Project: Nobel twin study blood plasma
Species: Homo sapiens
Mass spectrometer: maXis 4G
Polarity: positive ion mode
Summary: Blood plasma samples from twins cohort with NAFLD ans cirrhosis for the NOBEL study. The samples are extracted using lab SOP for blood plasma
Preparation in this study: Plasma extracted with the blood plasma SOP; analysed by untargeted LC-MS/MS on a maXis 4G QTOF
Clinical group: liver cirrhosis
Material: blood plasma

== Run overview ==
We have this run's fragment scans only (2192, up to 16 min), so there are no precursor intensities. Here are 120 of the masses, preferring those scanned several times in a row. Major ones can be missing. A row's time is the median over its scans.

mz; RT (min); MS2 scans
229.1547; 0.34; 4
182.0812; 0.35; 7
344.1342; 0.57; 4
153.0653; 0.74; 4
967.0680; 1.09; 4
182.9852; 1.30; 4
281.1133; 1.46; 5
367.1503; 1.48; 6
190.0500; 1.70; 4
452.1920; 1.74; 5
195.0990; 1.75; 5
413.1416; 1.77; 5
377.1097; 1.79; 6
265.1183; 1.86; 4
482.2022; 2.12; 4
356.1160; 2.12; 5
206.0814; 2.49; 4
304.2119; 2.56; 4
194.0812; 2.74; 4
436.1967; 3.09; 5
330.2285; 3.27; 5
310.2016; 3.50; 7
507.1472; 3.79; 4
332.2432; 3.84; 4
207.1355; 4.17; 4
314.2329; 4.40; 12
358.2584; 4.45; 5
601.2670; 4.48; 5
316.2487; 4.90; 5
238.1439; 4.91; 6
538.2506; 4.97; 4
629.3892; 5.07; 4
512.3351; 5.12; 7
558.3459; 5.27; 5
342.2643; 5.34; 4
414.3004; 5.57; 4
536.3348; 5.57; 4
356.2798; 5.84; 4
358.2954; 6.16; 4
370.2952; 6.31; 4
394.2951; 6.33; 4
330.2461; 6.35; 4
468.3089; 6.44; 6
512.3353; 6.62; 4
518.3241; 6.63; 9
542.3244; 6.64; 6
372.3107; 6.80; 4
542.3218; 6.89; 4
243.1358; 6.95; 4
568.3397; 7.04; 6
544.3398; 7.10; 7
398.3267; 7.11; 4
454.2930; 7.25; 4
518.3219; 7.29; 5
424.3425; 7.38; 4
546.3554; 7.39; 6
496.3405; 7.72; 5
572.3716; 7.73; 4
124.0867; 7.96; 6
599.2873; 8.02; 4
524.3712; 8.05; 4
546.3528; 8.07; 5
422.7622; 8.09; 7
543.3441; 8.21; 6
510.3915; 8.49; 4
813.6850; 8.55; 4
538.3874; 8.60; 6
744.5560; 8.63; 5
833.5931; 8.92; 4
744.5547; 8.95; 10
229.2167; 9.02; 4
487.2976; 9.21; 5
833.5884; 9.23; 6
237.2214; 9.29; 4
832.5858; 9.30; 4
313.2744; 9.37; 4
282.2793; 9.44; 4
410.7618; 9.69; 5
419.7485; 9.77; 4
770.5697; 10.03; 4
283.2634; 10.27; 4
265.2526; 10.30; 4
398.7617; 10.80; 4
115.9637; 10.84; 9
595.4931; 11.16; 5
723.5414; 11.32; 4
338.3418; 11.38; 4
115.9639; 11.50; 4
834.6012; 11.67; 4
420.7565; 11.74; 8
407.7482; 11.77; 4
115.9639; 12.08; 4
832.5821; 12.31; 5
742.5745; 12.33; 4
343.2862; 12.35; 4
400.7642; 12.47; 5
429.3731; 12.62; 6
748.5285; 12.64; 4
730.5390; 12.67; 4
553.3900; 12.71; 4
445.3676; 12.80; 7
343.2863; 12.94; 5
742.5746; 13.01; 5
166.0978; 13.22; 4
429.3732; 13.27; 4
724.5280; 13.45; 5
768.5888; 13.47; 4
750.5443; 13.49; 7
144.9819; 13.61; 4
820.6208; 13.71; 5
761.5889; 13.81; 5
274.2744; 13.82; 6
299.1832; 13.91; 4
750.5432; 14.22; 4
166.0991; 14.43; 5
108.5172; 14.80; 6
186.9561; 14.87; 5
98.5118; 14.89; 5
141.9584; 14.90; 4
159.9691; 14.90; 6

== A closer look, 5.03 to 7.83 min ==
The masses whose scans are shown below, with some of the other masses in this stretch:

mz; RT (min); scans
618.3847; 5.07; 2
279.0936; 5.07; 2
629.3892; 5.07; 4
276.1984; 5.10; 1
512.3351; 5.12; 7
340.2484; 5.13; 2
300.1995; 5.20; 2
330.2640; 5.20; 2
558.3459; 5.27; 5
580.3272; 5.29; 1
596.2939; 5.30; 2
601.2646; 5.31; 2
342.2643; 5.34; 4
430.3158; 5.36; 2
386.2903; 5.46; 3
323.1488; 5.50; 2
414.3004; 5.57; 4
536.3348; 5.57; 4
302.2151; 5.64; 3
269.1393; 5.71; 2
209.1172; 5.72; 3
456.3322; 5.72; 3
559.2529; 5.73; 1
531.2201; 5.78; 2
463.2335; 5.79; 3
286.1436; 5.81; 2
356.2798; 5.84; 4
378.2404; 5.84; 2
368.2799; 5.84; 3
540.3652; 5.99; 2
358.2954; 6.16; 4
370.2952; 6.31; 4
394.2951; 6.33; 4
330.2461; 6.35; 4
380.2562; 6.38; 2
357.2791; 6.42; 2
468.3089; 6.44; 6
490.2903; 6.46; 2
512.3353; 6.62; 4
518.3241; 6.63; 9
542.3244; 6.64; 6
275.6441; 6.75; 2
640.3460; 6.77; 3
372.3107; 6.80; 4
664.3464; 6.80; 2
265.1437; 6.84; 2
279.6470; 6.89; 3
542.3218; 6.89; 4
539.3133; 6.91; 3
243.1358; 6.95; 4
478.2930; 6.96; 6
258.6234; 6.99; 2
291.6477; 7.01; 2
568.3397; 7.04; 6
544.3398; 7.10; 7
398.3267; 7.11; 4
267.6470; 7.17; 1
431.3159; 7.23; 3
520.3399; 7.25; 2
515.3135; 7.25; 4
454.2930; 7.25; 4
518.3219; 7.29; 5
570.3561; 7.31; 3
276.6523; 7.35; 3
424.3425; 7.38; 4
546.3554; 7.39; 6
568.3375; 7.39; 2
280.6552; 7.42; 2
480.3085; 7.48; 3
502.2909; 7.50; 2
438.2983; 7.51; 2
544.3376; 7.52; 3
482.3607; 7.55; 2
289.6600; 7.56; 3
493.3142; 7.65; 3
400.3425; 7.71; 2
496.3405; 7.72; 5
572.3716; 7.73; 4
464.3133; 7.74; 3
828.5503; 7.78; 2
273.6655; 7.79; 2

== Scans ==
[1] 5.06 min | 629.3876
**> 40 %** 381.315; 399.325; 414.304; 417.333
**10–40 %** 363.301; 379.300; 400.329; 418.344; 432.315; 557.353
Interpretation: Tentative composition C33H57O11+. A better scan would help confirm this.

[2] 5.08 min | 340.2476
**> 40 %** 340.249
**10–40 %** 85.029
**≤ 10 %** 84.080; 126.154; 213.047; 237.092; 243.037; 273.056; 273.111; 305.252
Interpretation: Tentative composition C19H34NO4+.

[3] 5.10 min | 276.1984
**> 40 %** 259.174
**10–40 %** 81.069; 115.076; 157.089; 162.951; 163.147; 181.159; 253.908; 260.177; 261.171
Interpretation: Fragments with one fitting formula: 115.076 C6H11O2+. No formula scored well. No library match.

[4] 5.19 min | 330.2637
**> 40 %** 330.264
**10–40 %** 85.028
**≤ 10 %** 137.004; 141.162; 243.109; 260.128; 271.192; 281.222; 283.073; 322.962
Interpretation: Composition C18H36NO4+; not identified further. Class: Fatty Acyls.
Peaks:
- 85.028: C4H5O2+
- 330.264: C18H36NO4+ precursor

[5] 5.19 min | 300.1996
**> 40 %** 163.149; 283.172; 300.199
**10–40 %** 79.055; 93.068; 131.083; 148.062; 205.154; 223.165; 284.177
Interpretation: Tentative composition C16H30NO2S+.
Peaks:
- 79.055: C6H7+
- 163.149: C12H19+
- 283.172: C16H27O2S+ (NH3 lost)
- 300.199: C16H30NO2S+ precursor

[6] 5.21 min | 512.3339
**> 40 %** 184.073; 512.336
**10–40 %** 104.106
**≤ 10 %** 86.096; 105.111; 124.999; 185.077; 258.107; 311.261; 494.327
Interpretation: Ion C24H51NO8P+, likely [M+H]+ of C24H50NO8P; structure open. A better scan would help confirm this.
Peaks:
- 124.999: C2H6O4P+
- 184.073: C5H15NO4P+
- 512.336: C24H51NO8P+ precursor

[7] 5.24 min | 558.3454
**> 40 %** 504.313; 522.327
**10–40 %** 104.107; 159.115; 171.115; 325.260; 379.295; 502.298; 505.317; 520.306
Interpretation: Tentative composition C29H52NO7S+.

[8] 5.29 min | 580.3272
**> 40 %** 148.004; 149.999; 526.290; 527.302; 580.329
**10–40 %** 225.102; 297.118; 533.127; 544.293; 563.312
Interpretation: Ion C29H51NNaO7S+, likely [M+Na]+ of C29H51NO7S; structure open. Class: Steroids and steroid derivatives.
Peaks:
- 148.004: C2H7NNaO3S+
- 149.999: C5H5NNaOS+
- 580.329: C29H51NNaO7S+ precursor

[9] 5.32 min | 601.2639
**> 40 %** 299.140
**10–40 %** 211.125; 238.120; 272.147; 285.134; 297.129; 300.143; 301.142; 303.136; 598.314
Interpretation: Tentative composition C33H37N4O7+. A better scan would help confirm this.
Peaks:
- 238.120: C13H18O4+•
- 272.147: C11H20N4O4+•
- 299.140: C17H19N2O3+
- 303.136: C19H17N3O+•

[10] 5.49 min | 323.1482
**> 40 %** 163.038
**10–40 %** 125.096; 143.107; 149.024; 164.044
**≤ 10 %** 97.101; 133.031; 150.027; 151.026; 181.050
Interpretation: Tentative composition C17H23O6+.

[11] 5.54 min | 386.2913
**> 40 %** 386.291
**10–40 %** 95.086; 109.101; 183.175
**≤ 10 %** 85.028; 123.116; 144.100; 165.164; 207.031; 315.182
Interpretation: Tentative composition C21H40NO5+.
Peaks:
- 85.028: C4H5O2+
- 95.086: C7H11+
- 109.101: C8H13+
- 123.116: C9H15+
- 165.164: C12H21+
- 183.175: C12H23O+
- 386.291: C21H40NO5+ precursor

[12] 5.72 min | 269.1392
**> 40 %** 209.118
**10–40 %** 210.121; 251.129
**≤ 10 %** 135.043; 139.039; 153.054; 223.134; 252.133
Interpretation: [M+H]+ of C14H20O5; best candidate, uncertain: CCCCCc1oc(CCC(=O)O)c(C(=O)O)c1C.
Peaks:
- 135.043: C8H7O2+
- 139.039: C7H7O3+
- 153.054: C8H9O3+
- 209.118: C12H17O3+ (C2H4O2 lost)
- 251.129: C14H19O4+ (H2O lost)
Possible structures for C14H20O5 [M+H]+ (probability):
- CCCCCc1oc(CCC(=O)O)c(C(=O)O)c1C, p=64%
- none of these, p=36%

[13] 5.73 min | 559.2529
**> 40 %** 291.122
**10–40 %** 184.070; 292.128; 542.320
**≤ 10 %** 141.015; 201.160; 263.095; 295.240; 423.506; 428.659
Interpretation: Elutes with scan 12, and the two masses fit one molecule, C14H20O5, as [M+H]+ there and [2M+Na]+ here. [2M+Na]+ of C14H20O5; best candidate, uncertain: CCCCCc1oc(CCC(=O)O)c(C(=O)O)c1C. Another ion of the same compound would help confirm this.
Peaks:
- 141.015: C4H6NaO4+
- 291.122: C16H19O5+

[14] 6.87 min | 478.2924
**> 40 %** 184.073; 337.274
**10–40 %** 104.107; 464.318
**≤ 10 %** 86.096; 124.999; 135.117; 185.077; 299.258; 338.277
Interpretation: Composition C23H45NO7P+; not identified further. Class: Glycerophospholipids.
Peaks:
- 86.096: C5H12N+
- 104.107: C5H14NO+
- 124.999: C2H6O4P+
- 135.117: C10H15+
- 184.073: C5H15NO4P+
- 299.258: C18H35O3+
- 337.274: C21H37O3+

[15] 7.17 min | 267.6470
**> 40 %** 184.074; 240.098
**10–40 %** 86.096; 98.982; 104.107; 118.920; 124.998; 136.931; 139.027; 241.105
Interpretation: No formula scored well. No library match.

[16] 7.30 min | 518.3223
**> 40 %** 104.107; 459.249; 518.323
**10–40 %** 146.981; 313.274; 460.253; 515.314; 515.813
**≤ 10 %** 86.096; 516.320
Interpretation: Tentatively the lipid LPC 16:0 (C24H50NO7P, [M+Na]+).
Peaks:
- 86.096: C5H12N+
- 104.107: C5H14NO+
- 146.981: C2H5NaO4P+
- 313.274: C19H37O3+
- 459.249: C21H41NaO7P+ (C3H9N lost)

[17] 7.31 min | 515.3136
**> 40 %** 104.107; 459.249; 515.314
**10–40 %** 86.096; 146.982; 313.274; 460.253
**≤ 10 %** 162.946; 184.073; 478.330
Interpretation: Fragments with one fitting formula: 104.107 C5H14NO+, 86.096 C5H12N+. Commonly read as 104.107 (choline), though other structures fit. No formula scored well. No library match.

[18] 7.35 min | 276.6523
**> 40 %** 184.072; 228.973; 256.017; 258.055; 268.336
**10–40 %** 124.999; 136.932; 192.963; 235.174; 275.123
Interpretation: No formula scored well. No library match.

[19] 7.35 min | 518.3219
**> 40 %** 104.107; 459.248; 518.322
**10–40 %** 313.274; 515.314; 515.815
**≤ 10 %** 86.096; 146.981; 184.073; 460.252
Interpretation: Tentatively the lipid LPC 16:0 (C24H50NO7P, [M+Na]+).
Peaks:
- 86.096: C5H12N+
- 104.107: C5H14NO+
- 146.981: C2H5NaO4P+
- 313.274: C19H37O3+
- 459.248: C21H41NaO7P+ (C3H9N lost)
- 518.322: C24H50NNaO7P+ precursor

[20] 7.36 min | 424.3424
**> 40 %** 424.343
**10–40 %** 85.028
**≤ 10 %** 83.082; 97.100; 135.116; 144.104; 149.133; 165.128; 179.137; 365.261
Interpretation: Composition C25H46NO4+; not identified further. A better scan would help confirm this.
Peaks:
- 85.028: C4H5O2+
- 424.343: C25H46NO4+ precursor

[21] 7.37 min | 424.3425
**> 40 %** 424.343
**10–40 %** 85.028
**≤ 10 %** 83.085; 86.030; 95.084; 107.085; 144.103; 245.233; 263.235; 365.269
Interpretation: Composition C25H46NO4+; not identified further. A better scan would help confirm this.
Peaks:
- 83.085: C6H11+
- 85.028: C4H5O2+
- 365.269: C22H37O4+ (C3H9N lost)
- 424.343: C25H46NO4+ precursor

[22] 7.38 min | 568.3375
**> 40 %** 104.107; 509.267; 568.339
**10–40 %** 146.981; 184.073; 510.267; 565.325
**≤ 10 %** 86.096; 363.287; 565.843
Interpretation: Tentative composition C28H52NNaO7P+. Class: Glycerophospholipids. A better scan would help confirm this.
Peaks:
- 86.096: C5H12N+
- 104.107: C5H14NO+
- 146.981: C2H5NaO4P+
- 363.287: C21H40NaO3+

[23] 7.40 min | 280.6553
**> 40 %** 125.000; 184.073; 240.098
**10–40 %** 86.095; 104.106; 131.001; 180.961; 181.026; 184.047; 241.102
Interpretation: Likely inorganic or metal-containing ion. A better scan would help confirm this.

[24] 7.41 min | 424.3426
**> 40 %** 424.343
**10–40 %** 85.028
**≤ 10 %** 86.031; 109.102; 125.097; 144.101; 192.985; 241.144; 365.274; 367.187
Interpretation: Ion C25H46NO4+, likely [M]+ of C25H46NO4; structure open. Class: Fatty Acyls.
Peaks:
- 85.028: C4H5O2+
- 125.097: C8H13O+
- 144.101: C7H14NO2+
- 241.144: C13H21O4+
- 424.343: C25H46NO4+ precursor

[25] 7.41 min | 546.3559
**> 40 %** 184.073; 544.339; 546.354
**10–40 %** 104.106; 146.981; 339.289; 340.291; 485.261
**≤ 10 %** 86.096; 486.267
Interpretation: Ion C28H53NO7P+, likely [M+H]+ of C28H52NO7P; structure open.

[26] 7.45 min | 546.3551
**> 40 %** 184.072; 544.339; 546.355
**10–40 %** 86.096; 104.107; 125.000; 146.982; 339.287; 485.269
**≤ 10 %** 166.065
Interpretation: Tentatively the lipid LPC 20:3 (C28H52NO7P, [M+H]+).
Peaks:
- 86.096: C5H12N+
- 104.107: C5H14NO+
- 125.000: C2H6O4P+
- 166.065: C12H8N+
- 546.355: C28H53NO7P+ precursor

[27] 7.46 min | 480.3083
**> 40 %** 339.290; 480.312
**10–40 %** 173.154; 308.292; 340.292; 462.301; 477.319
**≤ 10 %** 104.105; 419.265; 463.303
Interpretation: lysophosphatidylethanolamine; LPE 18:1; C23H46NO7P; [M+H]+.
Peaks:
- 173.154: C10H21O2+
- 339.290: C21H39O3+
- 480.312: C23H47NO7P+ precursor

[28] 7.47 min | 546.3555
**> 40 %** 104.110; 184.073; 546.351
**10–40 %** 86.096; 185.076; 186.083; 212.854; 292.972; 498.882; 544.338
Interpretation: Fragments with one fitting formula: 86.096 C5H12N+. No formula scored well. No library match.

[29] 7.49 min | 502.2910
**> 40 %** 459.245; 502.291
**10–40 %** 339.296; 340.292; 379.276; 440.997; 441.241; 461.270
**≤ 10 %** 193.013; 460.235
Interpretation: Elutes with scan 27, and together they fit one molecule, C23H46NO7P, as [M+H]+ there and [M+Na]+ here. So this ion is probably C23H46NNaO7P+.

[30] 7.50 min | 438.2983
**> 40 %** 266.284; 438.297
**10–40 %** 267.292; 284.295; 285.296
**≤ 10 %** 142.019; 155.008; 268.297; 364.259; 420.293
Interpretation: Tentatively the lipid LPE O-16:1 (C21H44NO6P, [M+H]+). A better scan would help confirm this.
Peaks:
- 266.284: C18H36N+
- 284.295: C18H38NO+
- 364.259: C18H39NO4P+ (C3H6O2 lost)
- 438.297: C21H45NO6P+ precursor

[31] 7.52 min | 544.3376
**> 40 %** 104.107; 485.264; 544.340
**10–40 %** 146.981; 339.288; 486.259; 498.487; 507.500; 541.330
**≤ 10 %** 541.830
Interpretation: Likely the lipid LPC 18:1 (C26H52NO7P, [M+Na]+).
Peaks:
- 104.107: C5H14NO+
- 485.264: C23H43NaO7P+ (C3H9N lost)
- 486.259: C22H42NNaO7P+ (C4H10 lost)
- 544.340: C26H52NNaO7P+ precursor

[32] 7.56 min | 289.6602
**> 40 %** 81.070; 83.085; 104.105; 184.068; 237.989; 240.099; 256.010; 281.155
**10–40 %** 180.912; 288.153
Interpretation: Fragments with one fitting formula: 83.085 C6H11+, 81.070 C6H9+. No formula scored well. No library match.

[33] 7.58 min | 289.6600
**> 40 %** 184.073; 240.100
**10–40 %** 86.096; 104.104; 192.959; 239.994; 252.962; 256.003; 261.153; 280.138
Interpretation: Fragments with one fitting formula: 86.096 C5H12N+. No formula scored well. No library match.

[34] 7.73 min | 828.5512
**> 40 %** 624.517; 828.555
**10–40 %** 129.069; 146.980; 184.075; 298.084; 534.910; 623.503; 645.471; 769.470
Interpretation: Tentative composition C48H79NO8P+. A better scan would help confirm this.

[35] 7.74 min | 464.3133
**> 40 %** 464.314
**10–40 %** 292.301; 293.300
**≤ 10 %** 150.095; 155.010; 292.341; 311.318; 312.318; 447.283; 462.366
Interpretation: Composition C23H47NO6P+; not identified further. A better scan would help confirm this.

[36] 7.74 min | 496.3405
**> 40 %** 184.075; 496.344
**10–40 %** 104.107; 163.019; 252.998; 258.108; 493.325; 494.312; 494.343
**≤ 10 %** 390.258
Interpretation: Fragments with one fitting formula: 104.107 C5H14NO+. Commonly read as 104.107 (choline), though other structures fit. No formula scored well. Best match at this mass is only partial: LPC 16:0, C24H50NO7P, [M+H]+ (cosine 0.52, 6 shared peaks).

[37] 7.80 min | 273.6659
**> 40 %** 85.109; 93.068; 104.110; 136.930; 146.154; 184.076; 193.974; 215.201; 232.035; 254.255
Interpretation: Likely inorganic or metal-containing ion. A better scan would help confirm this.

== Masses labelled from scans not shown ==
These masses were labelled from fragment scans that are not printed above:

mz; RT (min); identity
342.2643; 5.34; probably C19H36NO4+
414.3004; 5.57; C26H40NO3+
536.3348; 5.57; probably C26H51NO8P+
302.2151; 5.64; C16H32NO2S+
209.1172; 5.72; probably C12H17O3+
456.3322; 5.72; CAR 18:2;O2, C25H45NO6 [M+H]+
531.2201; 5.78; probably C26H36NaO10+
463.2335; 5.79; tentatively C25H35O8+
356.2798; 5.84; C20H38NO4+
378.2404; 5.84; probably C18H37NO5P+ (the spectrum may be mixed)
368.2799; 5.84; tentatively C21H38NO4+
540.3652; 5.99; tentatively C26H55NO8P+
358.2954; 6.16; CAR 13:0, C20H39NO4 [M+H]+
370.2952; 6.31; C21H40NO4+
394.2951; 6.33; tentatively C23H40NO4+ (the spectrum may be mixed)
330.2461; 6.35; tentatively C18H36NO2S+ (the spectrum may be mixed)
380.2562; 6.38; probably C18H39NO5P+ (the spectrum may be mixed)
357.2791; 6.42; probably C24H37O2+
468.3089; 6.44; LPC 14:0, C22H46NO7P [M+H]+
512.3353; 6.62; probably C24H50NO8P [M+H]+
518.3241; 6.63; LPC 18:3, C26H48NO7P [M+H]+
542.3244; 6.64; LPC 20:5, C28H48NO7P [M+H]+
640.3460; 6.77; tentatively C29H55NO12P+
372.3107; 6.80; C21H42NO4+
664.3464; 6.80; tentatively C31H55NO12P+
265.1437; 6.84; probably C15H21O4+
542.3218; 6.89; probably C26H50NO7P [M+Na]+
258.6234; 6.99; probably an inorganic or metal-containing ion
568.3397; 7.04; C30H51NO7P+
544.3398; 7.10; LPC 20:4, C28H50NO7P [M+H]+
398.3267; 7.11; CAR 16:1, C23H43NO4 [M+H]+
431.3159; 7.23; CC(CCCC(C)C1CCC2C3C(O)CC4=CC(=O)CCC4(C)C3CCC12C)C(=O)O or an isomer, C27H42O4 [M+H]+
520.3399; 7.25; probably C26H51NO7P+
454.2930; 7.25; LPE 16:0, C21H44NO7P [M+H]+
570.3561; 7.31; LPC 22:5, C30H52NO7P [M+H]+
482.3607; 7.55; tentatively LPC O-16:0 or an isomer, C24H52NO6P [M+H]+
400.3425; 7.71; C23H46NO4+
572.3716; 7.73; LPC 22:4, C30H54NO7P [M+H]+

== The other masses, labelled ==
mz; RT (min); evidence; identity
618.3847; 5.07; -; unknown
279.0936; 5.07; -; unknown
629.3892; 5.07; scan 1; tentatively C33H57O11+
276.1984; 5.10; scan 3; unknown
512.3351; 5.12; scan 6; probably C24H50NO8P [M+H]+
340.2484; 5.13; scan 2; tentatively C19H34NO4+
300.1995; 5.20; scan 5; tentatively C16H30NO2S+
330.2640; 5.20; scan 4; C18H36NO4+
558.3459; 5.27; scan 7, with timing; probably [M+H]+ of the molecule that gives 580.3272 (C29H51NO7S)
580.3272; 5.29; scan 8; probably C29H51NO7S [M+Na]+
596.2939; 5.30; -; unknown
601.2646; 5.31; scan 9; tentatively C33H37N4O7+
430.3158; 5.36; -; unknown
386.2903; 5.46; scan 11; tentatively C21H40NO5+
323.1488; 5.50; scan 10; tentatively C17H23O6+
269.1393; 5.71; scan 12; tentatively CCCCCc1oc(CCC(=O)O)c(C(=O)O)c1C, C14H20O5 [M+H]+
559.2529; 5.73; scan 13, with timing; probably [2M+Na]+ of the molecule that gives 269.1393 (tentatively CCCCCc1oc(CCC(=O)O)c(C(=O)O)c1C)
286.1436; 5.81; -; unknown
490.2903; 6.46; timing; probably [M+Na]+ of the molecule that gives 468.3089 (LPC 14:0)
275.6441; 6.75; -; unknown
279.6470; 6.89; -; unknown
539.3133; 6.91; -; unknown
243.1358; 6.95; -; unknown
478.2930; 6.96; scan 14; C23H45NO7P+
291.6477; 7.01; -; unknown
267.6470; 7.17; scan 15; unknown
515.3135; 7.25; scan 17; unknown
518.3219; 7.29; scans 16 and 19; tentatively LPC 16:0, C24H50NO7P [M+Na]+
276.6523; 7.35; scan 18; unknown
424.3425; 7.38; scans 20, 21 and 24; probably C25H46NO4 [M]+
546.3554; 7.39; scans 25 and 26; tentatively LPC 20:3, C28H52NO7P [M+H]+
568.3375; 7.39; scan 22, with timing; probably [M+Na]+ of the molecule that gives 546.3554 (tentatively LPC 20:3)
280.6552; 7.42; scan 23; probably an inorganic or metal-containing ion
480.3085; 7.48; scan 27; LPE 18:1, C23H46NO7P [M+H]+
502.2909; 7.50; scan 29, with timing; probably [M+Na]+ of the molecule that gives 480.3085 (LPE 18:1)
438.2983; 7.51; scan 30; tentatively LPE O-16:1, C21H44NO6P [M+H]+
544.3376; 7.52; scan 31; likely LPC 18:1, C26H52NO7P [M+Na]+
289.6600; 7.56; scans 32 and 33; unknown
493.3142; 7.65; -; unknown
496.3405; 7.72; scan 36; unknown
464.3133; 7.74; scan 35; probably C23H47NO6P+
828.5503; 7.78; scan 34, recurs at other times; tentatively C48H79NO8P+ (perhaps background, or a peak's tail)
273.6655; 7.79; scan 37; probably an inorganic or metal-containing ion

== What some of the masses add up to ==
- At 5.29 min, 2 masses probably come from one molecule, C29H51NO7S: 580.3272 [M+Na]+ and 558.3459 [M+H]+.
- At 5.71 min, 2 masses probably come from one molecule, tentatively CCCCCc1oc(CCC(=O)O)c(C(=O)O)c1C (C14H20O5): 269.1393 [M+H]+ and 559.2529 [2M+Na]+.
- At 6.44 min, 2 masses probably come from one molecule, LPC 14:0 (C22H46NO7P): 468.3089 [M+H]+ and 490.2903 [M+Na]+.
- At 7.39 min, 2 masses probably come from one molecule, tentatively LPC 20:3 (C28H52NO7P): 546.3554 [M+H]+ and 568.3375 [M+Na]+.
- At 7.48 min, 2 masses probably come from one molecule, LPE 18:1 (C23H46NO7P): 480.3085 [M+H]+ and 502.2909 [M+Na]+.